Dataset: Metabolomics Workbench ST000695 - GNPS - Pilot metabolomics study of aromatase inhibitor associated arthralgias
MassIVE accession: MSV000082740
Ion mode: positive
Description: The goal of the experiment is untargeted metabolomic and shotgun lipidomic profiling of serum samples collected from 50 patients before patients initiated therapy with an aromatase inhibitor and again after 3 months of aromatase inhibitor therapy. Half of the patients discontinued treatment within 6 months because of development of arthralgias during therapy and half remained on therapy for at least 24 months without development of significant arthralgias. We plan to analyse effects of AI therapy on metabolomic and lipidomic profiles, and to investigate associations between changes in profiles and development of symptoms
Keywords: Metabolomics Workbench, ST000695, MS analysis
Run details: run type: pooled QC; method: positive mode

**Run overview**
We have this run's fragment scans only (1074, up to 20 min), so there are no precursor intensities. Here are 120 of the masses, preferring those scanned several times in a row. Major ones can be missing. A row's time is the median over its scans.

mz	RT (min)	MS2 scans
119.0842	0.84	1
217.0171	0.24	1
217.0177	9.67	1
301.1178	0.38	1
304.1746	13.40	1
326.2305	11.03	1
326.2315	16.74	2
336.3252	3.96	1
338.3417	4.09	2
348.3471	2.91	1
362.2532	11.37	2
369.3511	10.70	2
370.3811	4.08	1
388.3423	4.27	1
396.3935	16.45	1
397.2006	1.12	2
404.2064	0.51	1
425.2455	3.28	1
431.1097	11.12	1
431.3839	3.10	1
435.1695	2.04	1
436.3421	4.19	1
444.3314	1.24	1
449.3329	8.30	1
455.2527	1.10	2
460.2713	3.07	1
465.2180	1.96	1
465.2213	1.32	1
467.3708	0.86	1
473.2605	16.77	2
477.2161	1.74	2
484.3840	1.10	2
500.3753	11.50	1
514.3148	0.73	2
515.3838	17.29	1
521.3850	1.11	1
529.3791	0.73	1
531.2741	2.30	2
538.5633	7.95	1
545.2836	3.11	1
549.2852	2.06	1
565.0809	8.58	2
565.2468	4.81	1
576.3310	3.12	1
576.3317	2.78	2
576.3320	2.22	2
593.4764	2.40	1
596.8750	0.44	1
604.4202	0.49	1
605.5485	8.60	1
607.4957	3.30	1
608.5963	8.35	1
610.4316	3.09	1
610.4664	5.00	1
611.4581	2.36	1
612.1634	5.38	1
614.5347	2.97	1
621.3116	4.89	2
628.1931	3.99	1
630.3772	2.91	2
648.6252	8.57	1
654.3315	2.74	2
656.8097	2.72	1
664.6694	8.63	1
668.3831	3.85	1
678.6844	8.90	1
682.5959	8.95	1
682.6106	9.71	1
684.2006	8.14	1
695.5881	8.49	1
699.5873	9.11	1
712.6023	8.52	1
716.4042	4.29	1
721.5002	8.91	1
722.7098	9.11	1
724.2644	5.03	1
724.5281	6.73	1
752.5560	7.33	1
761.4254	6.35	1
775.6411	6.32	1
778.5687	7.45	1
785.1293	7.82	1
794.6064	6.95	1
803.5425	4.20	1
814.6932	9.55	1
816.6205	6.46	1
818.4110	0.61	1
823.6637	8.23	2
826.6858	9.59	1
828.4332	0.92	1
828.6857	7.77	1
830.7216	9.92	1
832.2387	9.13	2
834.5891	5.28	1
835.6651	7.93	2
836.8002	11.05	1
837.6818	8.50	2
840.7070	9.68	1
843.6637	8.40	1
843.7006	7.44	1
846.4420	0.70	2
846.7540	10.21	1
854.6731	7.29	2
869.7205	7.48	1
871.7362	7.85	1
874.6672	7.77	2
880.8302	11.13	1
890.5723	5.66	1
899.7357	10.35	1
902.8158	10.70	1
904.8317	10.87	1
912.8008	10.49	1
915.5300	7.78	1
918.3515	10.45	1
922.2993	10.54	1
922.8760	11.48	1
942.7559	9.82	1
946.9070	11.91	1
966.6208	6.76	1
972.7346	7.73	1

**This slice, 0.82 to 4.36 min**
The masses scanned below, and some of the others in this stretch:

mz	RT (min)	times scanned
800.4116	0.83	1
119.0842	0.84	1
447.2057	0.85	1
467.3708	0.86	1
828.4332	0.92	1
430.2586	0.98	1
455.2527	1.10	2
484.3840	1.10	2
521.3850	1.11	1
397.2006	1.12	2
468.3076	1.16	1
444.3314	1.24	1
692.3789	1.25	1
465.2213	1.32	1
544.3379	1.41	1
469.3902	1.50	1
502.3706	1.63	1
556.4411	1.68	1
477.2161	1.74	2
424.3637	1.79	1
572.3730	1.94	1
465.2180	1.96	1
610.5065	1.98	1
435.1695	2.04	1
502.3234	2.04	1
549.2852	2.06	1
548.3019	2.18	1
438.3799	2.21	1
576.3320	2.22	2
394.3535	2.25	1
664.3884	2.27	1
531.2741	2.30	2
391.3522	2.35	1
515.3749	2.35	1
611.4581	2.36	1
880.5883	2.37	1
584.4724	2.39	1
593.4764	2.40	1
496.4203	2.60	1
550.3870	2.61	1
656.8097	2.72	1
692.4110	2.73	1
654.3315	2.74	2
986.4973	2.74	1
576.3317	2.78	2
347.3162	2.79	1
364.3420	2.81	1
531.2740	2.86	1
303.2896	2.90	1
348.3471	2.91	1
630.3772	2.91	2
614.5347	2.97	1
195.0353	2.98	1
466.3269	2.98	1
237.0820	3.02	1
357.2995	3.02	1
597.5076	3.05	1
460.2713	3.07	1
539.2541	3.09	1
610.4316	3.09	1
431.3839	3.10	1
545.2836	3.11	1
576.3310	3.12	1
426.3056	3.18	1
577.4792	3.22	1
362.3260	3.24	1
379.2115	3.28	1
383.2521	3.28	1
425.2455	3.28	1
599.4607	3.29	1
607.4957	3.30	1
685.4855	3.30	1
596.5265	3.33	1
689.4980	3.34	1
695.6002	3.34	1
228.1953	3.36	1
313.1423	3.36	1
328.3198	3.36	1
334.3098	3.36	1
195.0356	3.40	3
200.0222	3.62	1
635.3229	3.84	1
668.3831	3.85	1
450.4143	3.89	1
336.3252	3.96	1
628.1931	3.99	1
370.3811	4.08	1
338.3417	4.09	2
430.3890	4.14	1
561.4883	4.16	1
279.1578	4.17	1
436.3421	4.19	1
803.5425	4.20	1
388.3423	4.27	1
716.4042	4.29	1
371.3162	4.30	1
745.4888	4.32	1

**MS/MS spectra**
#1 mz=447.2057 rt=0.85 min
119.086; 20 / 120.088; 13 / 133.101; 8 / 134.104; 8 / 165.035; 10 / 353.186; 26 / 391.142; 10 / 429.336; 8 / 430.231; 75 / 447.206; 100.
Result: Mass differences fit C4H8 to 391.142. Low-mass fragments fit 133.101 C10H13+, 119.086 C9H11+.

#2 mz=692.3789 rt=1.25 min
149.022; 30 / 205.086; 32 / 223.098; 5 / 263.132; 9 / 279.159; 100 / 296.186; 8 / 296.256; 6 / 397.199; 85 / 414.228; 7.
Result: Formula candidates: C40H54NO9+, score 0.15.

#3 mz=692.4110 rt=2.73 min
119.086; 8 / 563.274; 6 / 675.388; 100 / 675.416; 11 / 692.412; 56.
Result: Formula candidates: C36H58N3O10+, score 0.23. Mass differences fit NH3 to 675.388. Low-mass fragments fit 119.086 C9H11+.

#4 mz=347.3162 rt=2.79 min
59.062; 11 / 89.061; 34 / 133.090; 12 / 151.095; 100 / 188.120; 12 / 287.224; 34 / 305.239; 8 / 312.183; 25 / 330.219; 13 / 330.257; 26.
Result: Tentative composition C20H43O4+.
Chance of each structure for C20H42O4 [M+H]+:
  40% 2-[2-(2-tetradecoxyethoxy)ethoxy]ethanol, CCCCCCCCCCCCCCOCCOCCOCCO
  60% something else
Peak formulas, by exact mass:
  151.095 C6H15O4+

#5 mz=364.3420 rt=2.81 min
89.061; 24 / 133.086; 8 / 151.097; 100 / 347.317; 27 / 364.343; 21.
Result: [M+NH4]+ of C20H42O4; probably 2-[2-(2-tetradecoxyethoxy)ethoxy]ethanol, CCCCCCCCCCCCCCOCCOCCOCCO or a near isomer. Class: Organooxygen compounds.
Peak formulas, by exact mass:
  364.343 C20H46NO4+ (precursor)
  347.317 C20H43O4+ (loss of NH3)
  151.097 C6H15O4+

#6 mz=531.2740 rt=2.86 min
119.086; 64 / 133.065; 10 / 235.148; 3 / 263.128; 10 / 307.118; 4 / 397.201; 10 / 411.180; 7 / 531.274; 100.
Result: Tentative composition C33H39O6+. Another ion of the same compound would help confirm this.
Peak formulas, by exact mass:
  531.274 C33H39O6+ (precursor)
  411.180 C24H27O6+
  397.201 C24H29O5+
  307.118 C16H19O6+
  263.128 C15H19O4+
  235.148 C18H19+
  133.065 C9H9O+
  119.086 C9H11+

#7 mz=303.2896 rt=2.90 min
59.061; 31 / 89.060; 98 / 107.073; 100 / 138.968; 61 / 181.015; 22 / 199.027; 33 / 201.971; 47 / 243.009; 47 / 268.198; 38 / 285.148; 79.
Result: Low-mass fragments fit 89.060 C4H9O2+, 59.061 C2H7N2+. Often a marker: 89.060 (polyethylene glycol unit); isomers are possible.

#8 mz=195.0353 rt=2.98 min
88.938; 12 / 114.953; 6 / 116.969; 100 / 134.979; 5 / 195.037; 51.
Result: Likely inorganic or metal-containing ion.

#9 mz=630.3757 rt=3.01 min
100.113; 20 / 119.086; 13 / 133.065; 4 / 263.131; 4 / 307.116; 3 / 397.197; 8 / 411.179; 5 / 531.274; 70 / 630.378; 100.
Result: Formula candidates: C32H57NO9P+, score 0.14. Low-mass fragments fit 119.086 C9H11+, 100.113 C6H14N+.

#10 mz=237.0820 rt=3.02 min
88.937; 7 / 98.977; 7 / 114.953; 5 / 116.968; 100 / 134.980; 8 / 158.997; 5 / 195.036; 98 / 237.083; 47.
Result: Likely inorganic or metal-containing ion.

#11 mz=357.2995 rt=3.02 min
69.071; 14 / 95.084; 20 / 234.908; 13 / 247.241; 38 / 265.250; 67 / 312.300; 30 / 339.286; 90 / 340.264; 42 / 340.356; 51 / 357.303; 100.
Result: Composition C21H41O4+; not identified further.

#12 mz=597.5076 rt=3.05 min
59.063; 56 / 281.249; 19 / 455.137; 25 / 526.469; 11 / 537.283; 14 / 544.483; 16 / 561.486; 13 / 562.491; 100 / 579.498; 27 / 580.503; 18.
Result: Tentative composition C36H69O6+.

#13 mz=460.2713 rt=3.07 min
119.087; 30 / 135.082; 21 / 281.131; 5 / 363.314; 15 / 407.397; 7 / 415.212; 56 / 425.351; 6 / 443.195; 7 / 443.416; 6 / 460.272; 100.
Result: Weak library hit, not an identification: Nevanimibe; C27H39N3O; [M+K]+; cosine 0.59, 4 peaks. Low-mass fragments fit 119.087 C9H11+.

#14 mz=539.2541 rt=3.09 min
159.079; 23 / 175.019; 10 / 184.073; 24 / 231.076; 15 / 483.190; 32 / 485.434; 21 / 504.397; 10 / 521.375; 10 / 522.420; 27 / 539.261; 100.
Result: Mass differences fit C4H8 to 483.190.

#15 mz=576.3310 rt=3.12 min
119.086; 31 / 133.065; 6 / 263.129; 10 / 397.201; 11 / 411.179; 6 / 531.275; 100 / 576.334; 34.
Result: Formula candidates: C35H46NO6+, score 0.18; C28H51NO9P+, score 0.16. Mass differences fit C2H7N to 531.275. Low-mass fragments fit 119.086 C9H11+.

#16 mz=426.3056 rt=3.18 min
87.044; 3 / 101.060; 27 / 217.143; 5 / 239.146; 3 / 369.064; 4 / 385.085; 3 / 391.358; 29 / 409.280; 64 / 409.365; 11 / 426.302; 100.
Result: Mass differences fit NH3 to 409.280. Low-mass fragments fit 87.044 C4H7O2+.

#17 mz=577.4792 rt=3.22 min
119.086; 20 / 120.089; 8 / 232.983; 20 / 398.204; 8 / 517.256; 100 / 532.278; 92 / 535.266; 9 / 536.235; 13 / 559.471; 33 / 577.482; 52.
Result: Mass differences fit H2O to 559.471. Low-mass fragments fit 119.086 C9H11+.

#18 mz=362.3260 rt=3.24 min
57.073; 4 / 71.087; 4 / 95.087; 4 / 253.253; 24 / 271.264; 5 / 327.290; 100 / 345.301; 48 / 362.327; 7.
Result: Likely the lipid MG 17:0 (C20H40O4, [M+NH4]+).
Peak formulas, by exact mass:
  362.327 C20H44NO4+ (precursor)
  345.301 C20H41O4+ (loss of NH3)
  327.290 C20H39O3+ (loss of H2O + NH3)
  271.264 C17H35O2+ (loss of C3H9NO2)
  253.253 C17H33O+
  95.087 C7H11+

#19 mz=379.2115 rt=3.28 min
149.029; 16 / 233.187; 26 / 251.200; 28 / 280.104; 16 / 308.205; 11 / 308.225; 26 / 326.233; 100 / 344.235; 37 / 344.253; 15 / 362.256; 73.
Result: No annotation.

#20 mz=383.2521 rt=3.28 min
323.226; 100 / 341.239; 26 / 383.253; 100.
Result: Tentative composition C20H40KO4+. Another ion of the same compound would help confirm this.

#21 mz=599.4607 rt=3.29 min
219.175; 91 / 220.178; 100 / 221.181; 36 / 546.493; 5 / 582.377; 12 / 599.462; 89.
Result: Tentative composition C36H64NaO5+. Another ion of the same compound would help confirm this.

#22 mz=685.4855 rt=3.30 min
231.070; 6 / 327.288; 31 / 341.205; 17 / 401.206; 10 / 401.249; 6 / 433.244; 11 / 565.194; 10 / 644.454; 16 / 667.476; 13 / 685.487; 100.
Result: Mass differences fit H2O to 667.476.

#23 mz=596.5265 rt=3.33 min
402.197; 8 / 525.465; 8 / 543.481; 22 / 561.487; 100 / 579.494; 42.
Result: Tentative composition C36H70NO5+.
Peak formulas, by exact mass:
  579.494 C36H67O5+ (loss of NH3)
  561.487 C36H65O4+ (loss of H2O + NH3)
  543.481 C36H63O3+ (loss of 2 H2O + NH3)
  525.465 C36H61O2+

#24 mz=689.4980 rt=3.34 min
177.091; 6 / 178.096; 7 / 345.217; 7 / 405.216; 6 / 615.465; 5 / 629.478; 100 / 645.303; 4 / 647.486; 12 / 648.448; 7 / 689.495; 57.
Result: Mass differences fit C2H2O to 647.486, C2H4O2 to 629.478.

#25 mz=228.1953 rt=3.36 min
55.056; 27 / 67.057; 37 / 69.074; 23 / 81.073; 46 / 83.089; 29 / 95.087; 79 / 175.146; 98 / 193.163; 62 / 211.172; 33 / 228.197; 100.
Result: Composition C13H26NO2+; not identified further. This scan alone may not settle the call. Some main peaks are unassigned, so the spectrum may be mixed.

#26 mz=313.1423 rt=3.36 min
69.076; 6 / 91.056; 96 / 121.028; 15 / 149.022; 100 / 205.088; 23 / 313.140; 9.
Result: [M+H]+ of C19H20O4; probably Benzyl butyl phthalate, CCCCOC(=O)c1ccccc1C(=O)OCc1ccccc1 or a near isomer. Class: Benzene and substituted derivatives.
Chance of each structure for C19H20O4 [M+H]+:
  45% Benzyl butyl phthalate, CCCCOC(=O)c1ccccc1C(=O)OCc1ccccc1
  55% something else
Peak formulas, by exact mass:
  205.088 C12H13O3+
  149.022 C8H5O3+
  121.028 C7H5O2+

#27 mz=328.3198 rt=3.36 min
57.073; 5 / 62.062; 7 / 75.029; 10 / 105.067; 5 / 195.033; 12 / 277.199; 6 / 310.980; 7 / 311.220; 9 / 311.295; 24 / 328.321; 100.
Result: Composition C20H42NO2+; not identified further.

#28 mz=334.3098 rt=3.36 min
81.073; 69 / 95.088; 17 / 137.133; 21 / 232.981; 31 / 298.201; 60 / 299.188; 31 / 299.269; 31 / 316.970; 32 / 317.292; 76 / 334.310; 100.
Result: Composition C22H40NO+; not identified further. This scan alone may not settle the call. Some main peaks are unassigned, so the spectrum may be mixed.

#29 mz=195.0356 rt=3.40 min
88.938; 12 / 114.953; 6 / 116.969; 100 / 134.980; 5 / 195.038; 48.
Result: Likely inorganic or metal-containing ion.

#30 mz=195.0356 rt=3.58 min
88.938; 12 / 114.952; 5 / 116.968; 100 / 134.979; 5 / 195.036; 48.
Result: Likely inorganic or metal-containing ion.

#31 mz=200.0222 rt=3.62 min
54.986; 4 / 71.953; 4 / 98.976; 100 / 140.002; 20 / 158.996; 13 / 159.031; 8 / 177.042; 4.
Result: Likely calcium adduct ion: CaC6H10NO4+.

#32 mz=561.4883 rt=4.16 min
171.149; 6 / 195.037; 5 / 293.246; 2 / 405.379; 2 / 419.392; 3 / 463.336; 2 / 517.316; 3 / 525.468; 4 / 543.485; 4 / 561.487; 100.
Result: Tentative composition C36H65O4+. This spectrum alone may not be enough to confirm it.

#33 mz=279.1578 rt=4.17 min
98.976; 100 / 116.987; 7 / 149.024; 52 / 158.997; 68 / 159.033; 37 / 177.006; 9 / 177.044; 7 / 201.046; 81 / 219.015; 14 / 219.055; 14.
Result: Tentative composition C16H23O4+. May be an in-source fragment. Some main peaks are unassigned, so the spectrum may be mixed.

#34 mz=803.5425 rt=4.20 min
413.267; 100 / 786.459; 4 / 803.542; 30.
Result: Tentative composition C48H76NaO8+.

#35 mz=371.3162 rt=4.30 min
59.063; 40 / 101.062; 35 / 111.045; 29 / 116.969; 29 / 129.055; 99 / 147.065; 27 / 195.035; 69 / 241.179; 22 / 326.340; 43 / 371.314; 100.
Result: Likely Di(2-ethylhexyl) adipate, CCCCC(CC)COC(=O)CCCCC(=O)OCC(CC)CCCC (C22H42O4, [M+H]+).

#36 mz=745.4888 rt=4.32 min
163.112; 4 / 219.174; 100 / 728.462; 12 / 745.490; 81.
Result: Tentatively CC(C)(C)c1cc(Cn2c(=O)n(Cc3cc(C(C)(C)C)c(O)c(C(C)(C)C)c3)c(=O)n(Cc3cc(C(C)(C)C)c(O)c(C(C)(C)C)c3)c2=O)ccc1O (C44H61N3O6, [M+NH4]+).
Chance of each structure for C44H61N3O6 [M+NH4]+:
  67% CC(C)(C)c1cc(Cn2c(=O)n(Cc3cc(C(C)(C)C)c(O)c(C(C)(C)C)c3)c(=O)n(Cc3cc(C(C)(C)C)c(O)c(C(C)(C)C)c3)c2=O)ccc1O
  33% something else
Peak formulas, by exact mass:
  745.490 C44H65N4O6+ (precursor)
  728.462 C44H62N3O6+ (loss of NH3)
  219.174 C15H23O+
  163.112 C11H15O+

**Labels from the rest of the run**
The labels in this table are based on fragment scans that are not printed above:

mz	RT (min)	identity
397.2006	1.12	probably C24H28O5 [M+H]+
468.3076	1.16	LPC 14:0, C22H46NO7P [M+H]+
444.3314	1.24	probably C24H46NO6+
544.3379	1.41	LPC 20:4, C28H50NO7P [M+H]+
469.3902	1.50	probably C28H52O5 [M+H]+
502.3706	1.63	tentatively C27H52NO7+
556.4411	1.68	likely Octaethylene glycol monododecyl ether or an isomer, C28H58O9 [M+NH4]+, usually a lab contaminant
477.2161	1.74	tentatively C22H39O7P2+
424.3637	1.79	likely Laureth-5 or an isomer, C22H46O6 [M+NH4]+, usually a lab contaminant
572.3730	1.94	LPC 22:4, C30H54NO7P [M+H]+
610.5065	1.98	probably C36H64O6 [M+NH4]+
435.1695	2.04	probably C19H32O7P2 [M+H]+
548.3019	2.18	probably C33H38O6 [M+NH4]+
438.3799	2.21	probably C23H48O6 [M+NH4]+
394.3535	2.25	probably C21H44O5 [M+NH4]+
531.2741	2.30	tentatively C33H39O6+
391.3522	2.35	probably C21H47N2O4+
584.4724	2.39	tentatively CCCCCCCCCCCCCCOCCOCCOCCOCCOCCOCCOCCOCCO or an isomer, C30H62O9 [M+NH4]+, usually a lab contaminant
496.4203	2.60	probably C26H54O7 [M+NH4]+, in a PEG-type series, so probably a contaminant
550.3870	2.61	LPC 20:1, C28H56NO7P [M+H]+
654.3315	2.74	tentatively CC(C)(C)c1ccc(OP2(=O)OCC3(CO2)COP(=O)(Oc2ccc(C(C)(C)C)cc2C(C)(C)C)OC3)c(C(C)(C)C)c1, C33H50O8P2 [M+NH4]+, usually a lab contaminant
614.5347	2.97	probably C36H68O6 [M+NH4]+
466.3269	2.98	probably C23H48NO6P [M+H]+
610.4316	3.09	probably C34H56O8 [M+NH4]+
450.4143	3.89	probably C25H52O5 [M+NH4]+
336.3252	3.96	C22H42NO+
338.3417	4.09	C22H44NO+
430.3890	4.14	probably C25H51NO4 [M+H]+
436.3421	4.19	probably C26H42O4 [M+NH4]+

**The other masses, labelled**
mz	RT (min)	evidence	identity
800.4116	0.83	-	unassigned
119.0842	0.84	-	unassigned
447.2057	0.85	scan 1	unassigned
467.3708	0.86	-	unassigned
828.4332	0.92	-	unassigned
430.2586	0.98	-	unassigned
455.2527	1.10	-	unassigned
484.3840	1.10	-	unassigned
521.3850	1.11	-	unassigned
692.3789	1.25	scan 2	unassigned
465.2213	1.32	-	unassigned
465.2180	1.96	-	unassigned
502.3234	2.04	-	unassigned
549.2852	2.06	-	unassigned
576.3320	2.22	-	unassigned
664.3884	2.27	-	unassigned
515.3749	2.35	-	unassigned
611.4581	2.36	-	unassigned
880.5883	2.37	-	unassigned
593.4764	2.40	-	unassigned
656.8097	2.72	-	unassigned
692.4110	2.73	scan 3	unassigned
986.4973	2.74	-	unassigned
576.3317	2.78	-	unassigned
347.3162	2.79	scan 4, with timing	probably [M+H]+ of the molecule that gives 364.3420 (likely 2-[2-(2-tetradecoxyethoxy)ethoxy]ethanol or an isomer), usually a lab contaminant
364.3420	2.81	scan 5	likely 2-[2-(2-tetradecoxyethoxy)ethoxy]ethanol or an isomer, C20H42O4 [M+NH4]+, usually a lab contaminant
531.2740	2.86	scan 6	tentatively C33H39O6+
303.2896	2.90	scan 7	unassigned
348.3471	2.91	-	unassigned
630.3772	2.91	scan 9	unassigned
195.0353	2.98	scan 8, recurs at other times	probably an inorganic or metal-containing ion (perhaps background, or a peak's tail)
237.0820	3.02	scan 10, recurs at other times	probably an inorganic or metal-containing ion (perhaps background, or a peak's tail)
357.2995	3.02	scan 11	probably C21H41O4+
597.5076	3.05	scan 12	tentatively C36H69O6+
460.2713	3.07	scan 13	unassigned
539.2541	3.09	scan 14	unassigned
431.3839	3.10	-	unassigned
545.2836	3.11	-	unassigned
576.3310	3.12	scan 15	unassigned
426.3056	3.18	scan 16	unassigned
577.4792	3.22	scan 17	unassigned
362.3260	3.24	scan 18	likely MG 17:0, C20H40O4 [M+NH4]+
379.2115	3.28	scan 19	unassigned
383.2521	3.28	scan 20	tentatively C20H40KO4+
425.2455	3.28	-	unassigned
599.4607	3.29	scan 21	tentatively C36H64NaO5+
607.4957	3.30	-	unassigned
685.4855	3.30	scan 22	unassigned
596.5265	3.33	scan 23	tentatively C36H70NO5+
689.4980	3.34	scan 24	unassigned
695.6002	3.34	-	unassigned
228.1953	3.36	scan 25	probably C13H26NO2+ (the spectrum may be mixed)
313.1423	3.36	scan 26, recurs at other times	likely Benzyl butyl phthalate or an isomer, C19H20O4 [M+H]+, usually a lab contaminant (perhaps background, or a peak's tail)
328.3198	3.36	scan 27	probably C20H42NO2+
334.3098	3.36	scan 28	probably C22H40NO+ (the spectrum may be mixed)
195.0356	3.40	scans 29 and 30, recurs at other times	probably an inorganic or metal-containing ion (perhaps background, or a peak's tail)
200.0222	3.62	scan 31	probably a calcium adduct ion
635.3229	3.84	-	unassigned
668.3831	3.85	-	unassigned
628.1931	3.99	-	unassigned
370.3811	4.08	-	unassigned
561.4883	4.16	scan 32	tentatively C36H65O4+
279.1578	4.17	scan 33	tentatively C16H23O4+ (the spectrum may be mixed)
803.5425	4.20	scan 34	tentatively C48H76NaO8+
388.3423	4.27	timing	probably [M+NH4]+ of the molecule that gives 371.3162 (likely Di(2-ethylhexyl) adipate), usually a lab contaminant
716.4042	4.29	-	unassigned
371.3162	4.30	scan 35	likely Di(2-ethylhexyl) adipate, C22H42O4 [M+H]+, usually a lab contaminant
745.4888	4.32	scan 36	tentatively CC(C)(C)c1cc(Cn2c(=O)n(Cc3cc(C(C)(C)C)c(O)c(C(C)(C)C)c3)c(=O)n(Cc3cc(C(C)(C)C)c(O)c(C(C)(C)C)c3)c2=O)ccc1O, C44H61N3O6 [M+NH4]+, usually a lab contaminant

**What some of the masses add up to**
- At 2.81 min, 2 masses probably come from one molecule, likely 2-[2-(2-tetradecoxyethoxy)ethoxy]ethanol or an isomer (C20H42O4), usually a lab contaminant: 364.3420 [M+NH4]+ and 347.3162 [M+H]+.
- At 4.30 min, 2 masses probably come from one molecule, likely Di(2-ethylhexyl) adipate (C22H42O4), usually a lab contaminant: 371.3162 [M+H]+ and 388.3423 [M+NH4]+.